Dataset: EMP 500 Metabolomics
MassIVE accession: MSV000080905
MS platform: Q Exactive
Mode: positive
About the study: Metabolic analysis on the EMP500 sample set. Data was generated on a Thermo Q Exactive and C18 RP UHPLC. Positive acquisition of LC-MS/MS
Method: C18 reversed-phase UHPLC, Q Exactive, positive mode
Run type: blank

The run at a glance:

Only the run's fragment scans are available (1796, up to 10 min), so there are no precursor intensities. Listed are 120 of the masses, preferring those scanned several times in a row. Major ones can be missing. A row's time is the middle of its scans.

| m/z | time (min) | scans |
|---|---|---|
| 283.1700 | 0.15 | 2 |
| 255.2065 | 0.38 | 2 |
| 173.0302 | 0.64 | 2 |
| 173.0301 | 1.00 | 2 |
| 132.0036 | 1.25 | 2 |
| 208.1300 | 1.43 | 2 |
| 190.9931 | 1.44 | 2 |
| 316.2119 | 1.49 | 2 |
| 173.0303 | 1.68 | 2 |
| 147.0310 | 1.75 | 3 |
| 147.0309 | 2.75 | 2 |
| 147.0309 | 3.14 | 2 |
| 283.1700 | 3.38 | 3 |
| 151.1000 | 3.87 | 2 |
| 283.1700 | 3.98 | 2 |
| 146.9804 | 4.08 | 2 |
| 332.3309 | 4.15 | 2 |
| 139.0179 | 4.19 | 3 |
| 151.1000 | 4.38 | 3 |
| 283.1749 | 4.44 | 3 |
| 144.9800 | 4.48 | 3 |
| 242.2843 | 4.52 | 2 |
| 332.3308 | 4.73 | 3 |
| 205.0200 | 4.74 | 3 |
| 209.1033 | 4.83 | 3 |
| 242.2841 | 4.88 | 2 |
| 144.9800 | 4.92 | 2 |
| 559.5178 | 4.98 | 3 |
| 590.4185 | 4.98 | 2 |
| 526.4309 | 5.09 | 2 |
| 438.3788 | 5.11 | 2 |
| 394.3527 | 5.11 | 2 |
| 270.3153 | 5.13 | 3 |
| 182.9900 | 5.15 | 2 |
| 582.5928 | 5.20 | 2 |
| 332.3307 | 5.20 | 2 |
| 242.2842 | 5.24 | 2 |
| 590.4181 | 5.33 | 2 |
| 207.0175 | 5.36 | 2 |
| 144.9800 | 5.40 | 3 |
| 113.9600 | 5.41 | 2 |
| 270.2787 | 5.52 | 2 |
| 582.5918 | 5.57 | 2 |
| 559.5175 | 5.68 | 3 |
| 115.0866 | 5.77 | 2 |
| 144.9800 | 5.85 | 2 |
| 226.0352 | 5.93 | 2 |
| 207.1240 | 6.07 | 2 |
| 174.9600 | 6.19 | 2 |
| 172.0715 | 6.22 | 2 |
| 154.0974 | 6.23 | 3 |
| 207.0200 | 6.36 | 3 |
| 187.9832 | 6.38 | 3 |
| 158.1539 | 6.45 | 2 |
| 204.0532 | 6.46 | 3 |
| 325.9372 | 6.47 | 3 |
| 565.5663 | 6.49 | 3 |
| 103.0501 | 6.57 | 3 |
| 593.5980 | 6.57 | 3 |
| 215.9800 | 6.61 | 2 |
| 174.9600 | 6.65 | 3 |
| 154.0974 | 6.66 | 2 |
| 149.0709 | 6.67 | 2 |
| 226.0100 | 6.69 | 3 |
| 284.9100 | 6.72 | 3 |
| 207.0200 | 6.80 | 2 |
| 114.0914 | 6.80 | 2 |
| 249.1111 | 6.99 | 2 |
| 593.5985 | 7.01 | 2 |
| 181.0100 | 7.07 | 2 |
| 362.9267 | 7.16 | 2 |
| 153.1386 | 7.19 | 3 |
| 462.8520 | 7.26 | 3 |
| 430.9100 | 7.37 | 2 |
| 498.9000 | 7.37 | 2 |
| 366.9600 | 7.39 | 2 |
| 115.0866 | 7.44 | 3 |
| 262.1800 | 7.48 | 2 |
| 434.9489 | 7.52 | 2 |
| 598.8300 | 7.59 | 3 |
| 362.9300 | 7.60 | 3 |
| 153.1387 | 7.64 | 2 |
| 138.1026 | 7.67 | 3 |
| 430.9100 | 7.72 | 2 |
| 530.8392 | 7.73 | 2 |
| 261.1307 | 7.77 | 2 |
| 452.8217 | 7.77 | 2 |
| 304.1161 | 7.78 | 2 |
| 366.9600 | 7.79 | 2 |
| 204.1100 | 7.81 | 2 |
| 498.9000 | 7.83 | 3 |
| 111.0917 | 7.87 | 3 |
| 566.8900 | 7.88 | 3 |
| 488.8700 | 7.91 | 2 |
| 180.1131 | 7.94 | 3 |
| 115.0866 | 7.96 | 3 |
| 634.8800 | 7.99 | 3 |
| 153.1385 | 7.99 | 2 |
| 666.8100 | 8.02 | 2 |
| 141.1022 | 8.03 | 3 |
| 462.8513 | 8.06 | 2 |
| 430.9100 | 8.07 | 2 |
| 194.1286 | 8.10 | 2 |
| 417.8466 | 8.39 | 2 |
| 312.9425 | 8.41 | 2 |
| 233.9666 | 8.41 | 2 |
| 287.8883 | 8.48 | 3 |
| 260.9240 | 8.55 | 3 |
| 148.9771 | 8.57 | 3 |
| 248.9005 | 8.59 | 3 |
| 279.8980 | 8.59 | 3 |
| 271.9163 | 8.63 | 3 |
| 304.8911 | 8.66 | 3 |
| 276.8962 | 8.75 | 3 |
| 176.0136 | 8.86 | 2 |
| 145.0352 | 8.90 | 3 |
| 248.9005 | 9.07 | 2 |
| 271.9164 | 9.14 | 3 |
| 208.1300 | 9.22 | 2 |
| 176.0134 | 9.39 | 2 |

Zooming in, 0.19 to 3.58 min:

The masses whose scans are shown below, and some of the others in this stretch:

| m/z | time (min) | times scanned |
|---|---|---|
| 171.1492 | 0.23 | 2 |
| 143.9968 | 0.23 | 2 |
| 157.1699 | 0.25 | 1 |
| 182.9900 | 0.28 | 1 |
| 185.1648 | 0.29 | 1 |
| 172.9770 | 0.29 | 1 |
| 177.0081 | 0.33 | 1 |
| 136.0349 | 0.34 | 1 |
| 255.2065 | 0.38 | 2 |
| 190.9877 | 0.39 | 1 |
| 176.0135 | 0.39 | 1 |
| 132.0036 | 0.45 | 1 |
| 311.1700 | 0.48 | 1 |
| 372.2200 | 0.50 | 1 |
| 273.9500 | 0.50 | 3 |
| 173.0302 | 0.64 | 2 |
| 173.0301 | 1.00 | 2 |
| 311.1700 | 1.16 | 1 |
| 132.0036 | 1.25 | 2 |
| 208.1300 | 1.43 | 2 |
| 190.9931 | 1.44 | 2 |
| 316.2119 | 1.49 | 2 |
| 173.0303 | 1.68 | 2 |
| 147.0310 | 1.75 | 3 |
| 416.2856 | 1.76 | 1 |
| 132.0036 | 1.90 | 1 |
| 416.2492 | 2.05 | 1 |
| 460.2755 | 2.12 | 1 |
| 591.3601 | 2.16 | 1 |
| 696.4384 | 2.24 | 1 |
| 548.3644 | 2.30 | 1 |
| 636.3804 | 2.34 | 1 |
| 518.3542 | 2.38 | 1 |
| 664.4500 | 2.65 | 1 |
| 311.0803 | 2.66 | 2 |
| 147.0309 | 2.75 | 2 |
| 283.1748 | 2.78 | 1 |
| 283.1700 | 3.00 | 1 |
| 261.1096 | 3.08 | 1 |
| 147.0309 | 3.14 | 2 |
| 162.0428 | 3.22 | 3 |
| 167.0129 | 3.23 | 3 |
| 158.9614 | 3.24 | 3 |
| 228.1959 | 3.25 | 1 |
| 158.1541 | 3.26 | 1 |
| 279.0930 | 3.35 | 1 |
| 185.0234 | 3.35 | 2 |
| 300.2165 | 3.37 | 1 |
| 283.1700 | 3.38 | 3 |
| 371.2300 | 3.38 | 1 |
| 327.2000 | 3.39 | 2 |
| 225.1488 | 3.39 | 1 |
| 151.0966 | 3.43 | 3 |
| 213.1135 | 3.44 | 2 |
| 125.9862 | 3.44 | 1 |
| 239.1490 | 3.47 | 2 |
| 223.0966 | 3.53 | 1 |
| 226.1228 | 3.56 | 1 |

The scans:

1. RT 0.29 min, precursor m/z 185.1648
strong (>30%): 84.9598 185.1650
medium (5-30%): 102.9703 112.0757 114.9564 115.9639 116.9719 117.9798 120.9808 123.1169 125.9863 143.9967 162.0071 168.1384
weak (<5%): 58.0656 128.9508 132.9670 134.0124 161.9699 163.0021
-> The ion is C10H21N2O+. A better scan would help confirm this. Some main peaks are unassigned, so the spectrum may be mixed.

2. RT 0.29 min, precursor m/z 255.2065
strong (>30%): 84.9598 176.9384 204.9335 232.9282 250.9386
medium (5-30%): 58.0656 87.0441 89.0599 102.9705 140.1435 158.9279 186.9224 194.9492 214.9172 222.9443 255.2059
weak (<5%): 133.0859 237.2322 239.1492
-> Best ion formula, uncertain: C14H27N2O2+. A better scan would help confirm this. Some main peaks are unassigned, so the spectrum may be mixed.

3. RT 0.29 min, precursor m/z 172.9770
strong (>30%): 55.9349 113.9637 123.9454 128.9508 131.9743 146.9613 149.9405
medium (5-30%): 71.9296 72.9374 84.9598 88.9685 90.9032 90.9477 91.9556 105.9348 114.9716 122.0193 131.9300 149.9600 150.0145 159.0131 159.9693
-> Likely inorganic or metal-containing ion. Confidence 0.80.

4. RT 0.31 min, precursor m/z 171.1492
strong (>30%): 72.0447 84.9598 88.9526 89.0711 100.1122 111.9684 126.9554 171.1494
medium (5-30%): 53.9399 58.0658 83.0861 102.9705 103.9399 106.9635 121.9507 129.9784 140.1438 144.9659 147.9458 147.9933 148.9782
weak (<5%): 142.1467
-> Ion C9H19N2O+, likely [M+H]+ of C9H18N2O; structure open. Some main peaks are unassigned, so the spectrum may be mixed.

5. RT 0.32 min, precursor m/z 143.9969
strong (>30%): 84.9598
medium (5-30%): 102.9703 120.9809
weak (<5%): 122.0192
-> Likely inorganic or metal-containing ion. Confidence 0.80.

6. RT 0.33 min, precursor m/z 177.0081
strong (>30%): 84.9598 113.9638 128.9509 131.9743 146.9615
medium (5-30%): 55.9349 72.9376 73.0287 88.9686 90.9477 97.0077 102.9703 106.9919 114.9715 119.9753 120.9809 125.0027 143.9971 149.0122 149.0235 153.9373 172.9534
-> Likely inorganic or metal-containing ion. Confidence 0.80.

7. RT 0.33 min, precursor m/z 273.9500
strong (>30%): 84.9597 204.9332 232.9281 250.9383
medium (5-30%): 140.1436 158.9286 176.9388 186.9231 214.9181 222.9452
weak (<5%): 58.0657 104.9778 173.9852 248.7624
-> Likely inorganic or metal-containing ion. Confidence 0.80.

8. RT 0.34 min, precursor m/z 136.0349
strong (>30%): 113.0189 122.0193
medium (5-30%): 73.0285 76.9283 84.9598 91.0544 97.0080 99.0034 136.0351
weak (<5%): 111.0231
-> Low-mass fragments fit 91.0544 C7H7+, 73.0285 C3H5O2+.

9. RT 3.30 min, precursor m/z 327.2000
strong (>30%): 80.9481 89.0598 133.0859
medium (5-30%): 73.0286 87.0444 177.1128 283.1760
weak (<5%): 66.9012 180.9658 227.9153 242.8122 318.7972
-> Likely heptaethylene glycol, OCCOCCOCCOCCOCCOCCOCCO (C14H30O8, [M+H]+). Confidence 0.72.
Ranked candidates for C14H30O8 [M+H]+: heptaethylene glycol, OCCOCCOCCOCCOCCOCCOCCO: 72%; not listed: 28%
Fragment ions: 73.0286: C3H5O2+; 87.0444: C4H7O2+; 89.0598: C4H9O2+ (piece *CCOCCO); 133.0859: C6H13O3+ (piece *CCOCCOCCO); 177.1128: C8H17O4+ (piece *CCOCCOCCOCCO); 283.1760: C12H27O7+ (C2H4O lost)

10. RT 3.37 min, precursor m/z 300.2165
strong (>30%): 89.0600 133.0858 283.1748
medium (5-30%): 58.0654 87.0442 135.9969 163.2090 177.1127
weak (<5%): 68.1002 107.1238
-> Ion C16H30NO4+, likely [M+NH4]+ of C16H26O4; structure open. A better scan would help confirm this. Confidence 0.72.
Fragment ions: 87.0442: C4H7O2+

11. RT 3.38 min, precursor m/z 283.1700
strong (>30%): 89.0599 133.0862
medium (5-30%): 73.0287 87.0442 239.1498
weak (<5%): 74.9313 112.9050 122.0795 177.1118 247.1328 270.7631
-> Low-mass fragments fit 89.0599 C4H9O2+, 87.0442 C4H7O2+, 73.0287 C3H5O2+. Commonly read as 89.0599 (polyethylene glycol unit), though other structures fit.

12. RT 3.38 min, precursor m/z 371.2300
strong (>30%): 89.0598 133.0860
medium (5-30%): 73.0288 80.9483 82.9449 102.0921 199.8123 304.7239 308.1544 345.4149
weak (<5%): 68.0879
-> Low-mass fragments fit 102.0921 C5H12NO+, 89.0598 C4H9O2+, 73.0288 C3H5O2+. Commonly read as 89.0598 (polyethylene glycol unit), though other structures fit.

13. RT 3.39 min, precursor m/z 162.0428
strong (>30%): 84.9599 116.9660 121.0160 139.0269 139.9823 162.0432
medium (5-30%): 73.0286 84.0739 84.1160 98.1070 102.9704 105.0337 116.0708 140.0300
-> No confident match or formula.

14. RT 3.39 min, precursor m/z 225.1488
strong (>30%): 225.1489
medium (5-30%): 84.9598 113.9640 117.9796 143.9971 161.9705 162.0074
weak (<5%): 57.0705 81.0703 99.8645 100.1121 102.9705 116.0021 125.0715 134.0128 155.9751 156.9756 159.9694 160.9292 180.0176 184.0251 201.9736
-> The ion is C13H21O3+. A better scan would help confirm this.

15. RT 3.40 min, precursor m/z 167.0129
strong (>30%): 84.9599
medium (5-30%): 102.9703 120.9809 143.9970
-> Likely inorganic or metal-containing ion. Confidence 0.80.

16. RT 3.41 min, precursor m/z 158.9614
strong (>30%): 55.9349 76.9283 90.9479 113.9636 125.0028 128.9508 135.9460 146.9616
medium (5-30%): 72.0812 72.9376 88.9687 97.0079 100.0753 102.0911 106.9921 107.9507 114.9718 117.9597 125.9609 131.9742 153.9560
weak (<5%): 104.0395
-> Likely salt cluster ion. Confidence 0.80.

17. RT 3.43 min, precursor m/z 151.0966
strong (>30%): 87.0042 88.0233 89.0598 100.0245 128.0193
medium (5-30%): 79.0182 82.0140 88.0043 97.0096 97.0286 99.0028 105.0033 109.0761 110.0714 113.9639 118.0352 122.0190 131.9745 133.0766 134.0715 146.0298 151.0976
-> The ion is C6H15O4+. Some main peaks are unassigned, so the spectrum may be mixed.

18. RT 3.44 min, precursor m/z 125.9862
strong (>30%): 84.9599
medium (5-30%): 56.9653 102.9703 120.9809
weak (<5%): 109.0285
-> Reads as calcium adduct ion (CaC3H4NO2+). Confidence 0.65.

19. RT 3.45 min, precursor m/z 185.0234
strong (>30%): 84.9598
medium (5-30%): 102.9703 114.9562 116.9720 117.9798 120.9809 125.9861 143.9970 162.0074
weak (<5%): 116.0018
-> Reads as calcium adduct ion (CaC5H9N2O3+). Confidence 0.93.

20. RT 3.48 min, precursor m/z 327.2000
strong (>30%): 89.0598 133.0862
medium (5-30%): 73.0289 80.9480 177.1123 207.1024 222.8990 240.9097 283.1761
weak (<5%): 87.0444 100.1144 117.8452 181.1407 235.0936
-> Likely heptaethylene glycol, OCCOCCOCCOCCOCCOCCOCCO (C14H30O8, [M+H]+). Confidence 0.71.
Ranked candidates for C14H30O8 [M+H]+: heptaethylene glycol, OCCOCCOCCOCCOCCOCCOCCO: 71%; not listed: 29%
Fragment ions: 73.0289: C3H5O2+; 87.0444: C4H7O2+; 89.0598: C4H9O2+ (piece *CCOCCO); 133.0862: C6H13O3+ (piece *CCOCCOCCO); 177.1123: C8H17O4+ (piece *CCOCCOCCOCCO); 283.1761: C12H27O7+ (C2H4O lost)

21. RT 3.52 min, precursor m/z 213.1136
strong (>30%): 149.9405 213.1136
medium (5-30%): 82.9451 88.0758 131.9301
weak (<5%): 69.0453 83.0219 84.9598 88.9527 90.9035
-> Likely inorganic or metal-containing ion. Confidence 0.80.

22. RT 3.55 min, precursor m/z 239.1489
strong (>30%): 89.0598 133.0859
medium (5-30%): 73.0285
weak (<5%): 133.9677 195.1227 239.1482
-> Likely pentaethylene glycol, OCCOCCOCCOCCOCCO (C10H22O6, [M+H]+). Confidence 0.89. Likely class: Organooxygen compounds.
Ranked candidates for C10H22O6 [M+H]+: pentaethylene glycol, OCCOCCOCCOCCOCCO: 89%; not listed: 11%
Fragment ions: 73.0285: C3H5O2+; 89.0598: C4H9O2+ (piece *CCOCCO); 133.0859: C6H13O3+ (piece *CCOCCOCCO); 195.1227: C8H19O5+ (C2H4O lost); 239.1482: C10H23O6+ (precursor)

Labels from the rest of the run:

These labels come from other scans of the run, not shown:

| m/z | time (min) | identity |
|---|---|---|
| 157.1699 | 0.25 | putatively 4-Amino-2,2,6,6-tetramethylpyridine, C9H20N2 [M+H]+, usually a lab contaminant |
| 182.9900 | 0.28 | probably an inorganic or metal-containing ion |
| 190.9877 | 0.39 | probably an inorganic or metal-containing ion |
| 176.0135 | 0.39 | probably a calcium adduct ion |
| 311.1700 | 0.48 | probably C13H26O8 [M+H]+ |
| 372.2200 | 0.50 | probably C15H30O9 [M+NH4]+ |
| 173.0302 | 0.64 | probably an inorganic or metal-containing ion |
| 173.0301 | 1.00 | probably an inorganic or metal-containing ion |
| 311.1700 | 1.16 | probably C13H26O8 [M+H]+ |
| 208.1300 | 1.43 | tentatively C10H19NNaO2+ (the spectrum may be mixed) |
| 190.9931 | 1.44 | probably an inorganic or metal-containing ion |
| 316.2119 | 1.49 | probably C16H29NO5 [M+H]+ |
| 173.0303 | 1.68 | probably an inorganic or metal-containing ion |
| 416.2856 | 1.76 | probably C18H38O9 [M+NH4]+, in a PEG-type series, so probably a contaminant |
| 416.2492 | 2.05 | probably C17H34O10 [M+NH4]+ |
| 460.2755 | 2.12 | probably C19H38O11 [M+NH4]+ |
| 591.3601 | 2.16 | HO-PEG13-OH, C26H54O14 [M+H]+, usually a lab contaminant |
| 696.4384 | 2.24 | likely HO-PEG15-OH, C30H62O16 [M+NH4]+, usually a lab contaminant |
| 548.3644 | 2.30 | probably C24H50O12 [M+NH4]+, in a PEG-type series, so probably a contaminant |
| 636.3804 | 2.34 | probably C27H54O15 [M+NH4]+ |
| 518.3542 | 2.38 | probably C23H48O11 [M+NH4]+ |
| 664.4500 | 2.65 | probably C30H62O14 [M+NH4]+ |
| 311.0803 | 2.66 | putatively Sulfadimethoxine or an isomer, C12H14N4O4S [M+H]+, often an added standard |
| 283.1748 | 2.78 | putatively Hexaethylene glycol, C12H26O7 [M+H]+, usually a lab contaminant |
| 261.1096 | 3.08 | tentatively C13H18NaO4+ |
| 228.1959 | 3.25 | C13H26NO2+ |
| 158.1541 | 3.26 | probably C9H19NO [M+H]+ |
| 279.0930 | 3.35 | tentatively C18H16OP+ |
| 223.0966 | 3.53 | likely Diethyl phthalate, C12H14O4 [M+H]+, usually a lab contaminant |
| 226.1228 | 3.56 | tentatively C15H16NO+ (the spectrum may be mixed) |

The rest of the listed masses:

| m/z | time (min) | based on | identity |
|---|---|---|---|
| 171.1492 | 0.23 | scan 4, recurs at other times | probably C9H18N2O [M+H]+ (the spectrum may be mixed) (perhaps background, or a peak's tail) |
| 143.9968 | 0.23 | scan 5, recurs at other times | probably an inorganic or metal-containing ion (perhaps background, or a peak's tail) |
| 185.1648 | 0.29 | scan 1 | probably C10H21N2O+ (the spectrum may be mixed) |
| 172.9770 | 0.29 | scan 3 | probably an inorganic or metal-containing ion |
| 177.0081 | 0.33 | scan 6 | probably an inorganic or metal-containing ion |
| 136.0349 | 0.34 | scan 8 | unknown |
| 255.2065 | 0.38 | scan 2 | tentatively C14H27N2O2+ (the spectrum may be mixed) |
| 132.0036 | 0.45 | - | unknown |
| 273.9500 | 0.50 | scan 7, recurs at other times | probably an inorganic or metal-containing ion (perhaps background, or a peak's tail) |
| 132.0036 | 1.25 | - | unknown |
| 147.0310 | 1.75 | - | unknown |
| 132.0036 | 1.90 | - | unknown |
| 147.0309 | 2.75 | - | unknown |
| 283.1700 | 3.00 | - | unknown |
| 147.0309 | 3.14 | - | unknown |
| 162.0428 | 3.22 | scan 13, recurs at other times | unknown (perhaps background, or a peak's tail) |
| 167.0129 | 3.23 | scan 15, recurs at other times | probably an inorganic or metal-containing ion (perhaps background, or a peak's tail) |
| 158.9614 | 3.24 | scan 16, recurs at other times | probably a salt cluster ion (perhaps background, or a peak's tail) |
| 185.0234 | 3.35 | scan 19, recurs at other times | probably a calcium adduct ion (perhaps background, or a peak's tail) |
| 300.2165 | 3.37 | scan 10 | probably C16H26O4 [M+NH4]+ |
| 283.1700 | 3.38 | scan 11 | unknown |
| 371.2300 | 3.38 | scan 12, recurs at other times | unknown (perhaps background, or a peak's tail) |
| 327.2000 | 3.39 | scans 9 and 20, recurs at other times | likely heptaethylene glycol, C14H30O8 [M+H]+, usually a lab contaminant (perhaps background, or a peak's tail) |
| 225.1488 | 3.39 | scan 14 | probably C13H21O3+ |
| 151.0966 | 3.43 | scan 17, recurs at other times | probably C6H15O4+ (the spectrum may be mixed) (perhaps background, or a peak's tail) |
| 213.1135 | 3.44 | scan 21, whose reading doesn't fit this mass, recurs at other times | unknown (perhaps background, or a peak's tail) |
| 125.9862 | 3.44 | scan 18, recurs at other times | probably a calcium adduct ion (perhaps background, or a peak's tail) |
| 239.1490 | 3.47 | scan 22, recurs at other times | likely pentaethylene glycol, C10H22O6 [M+H]+, usually a lab contaminant (perhaps background, or a peak's tail) |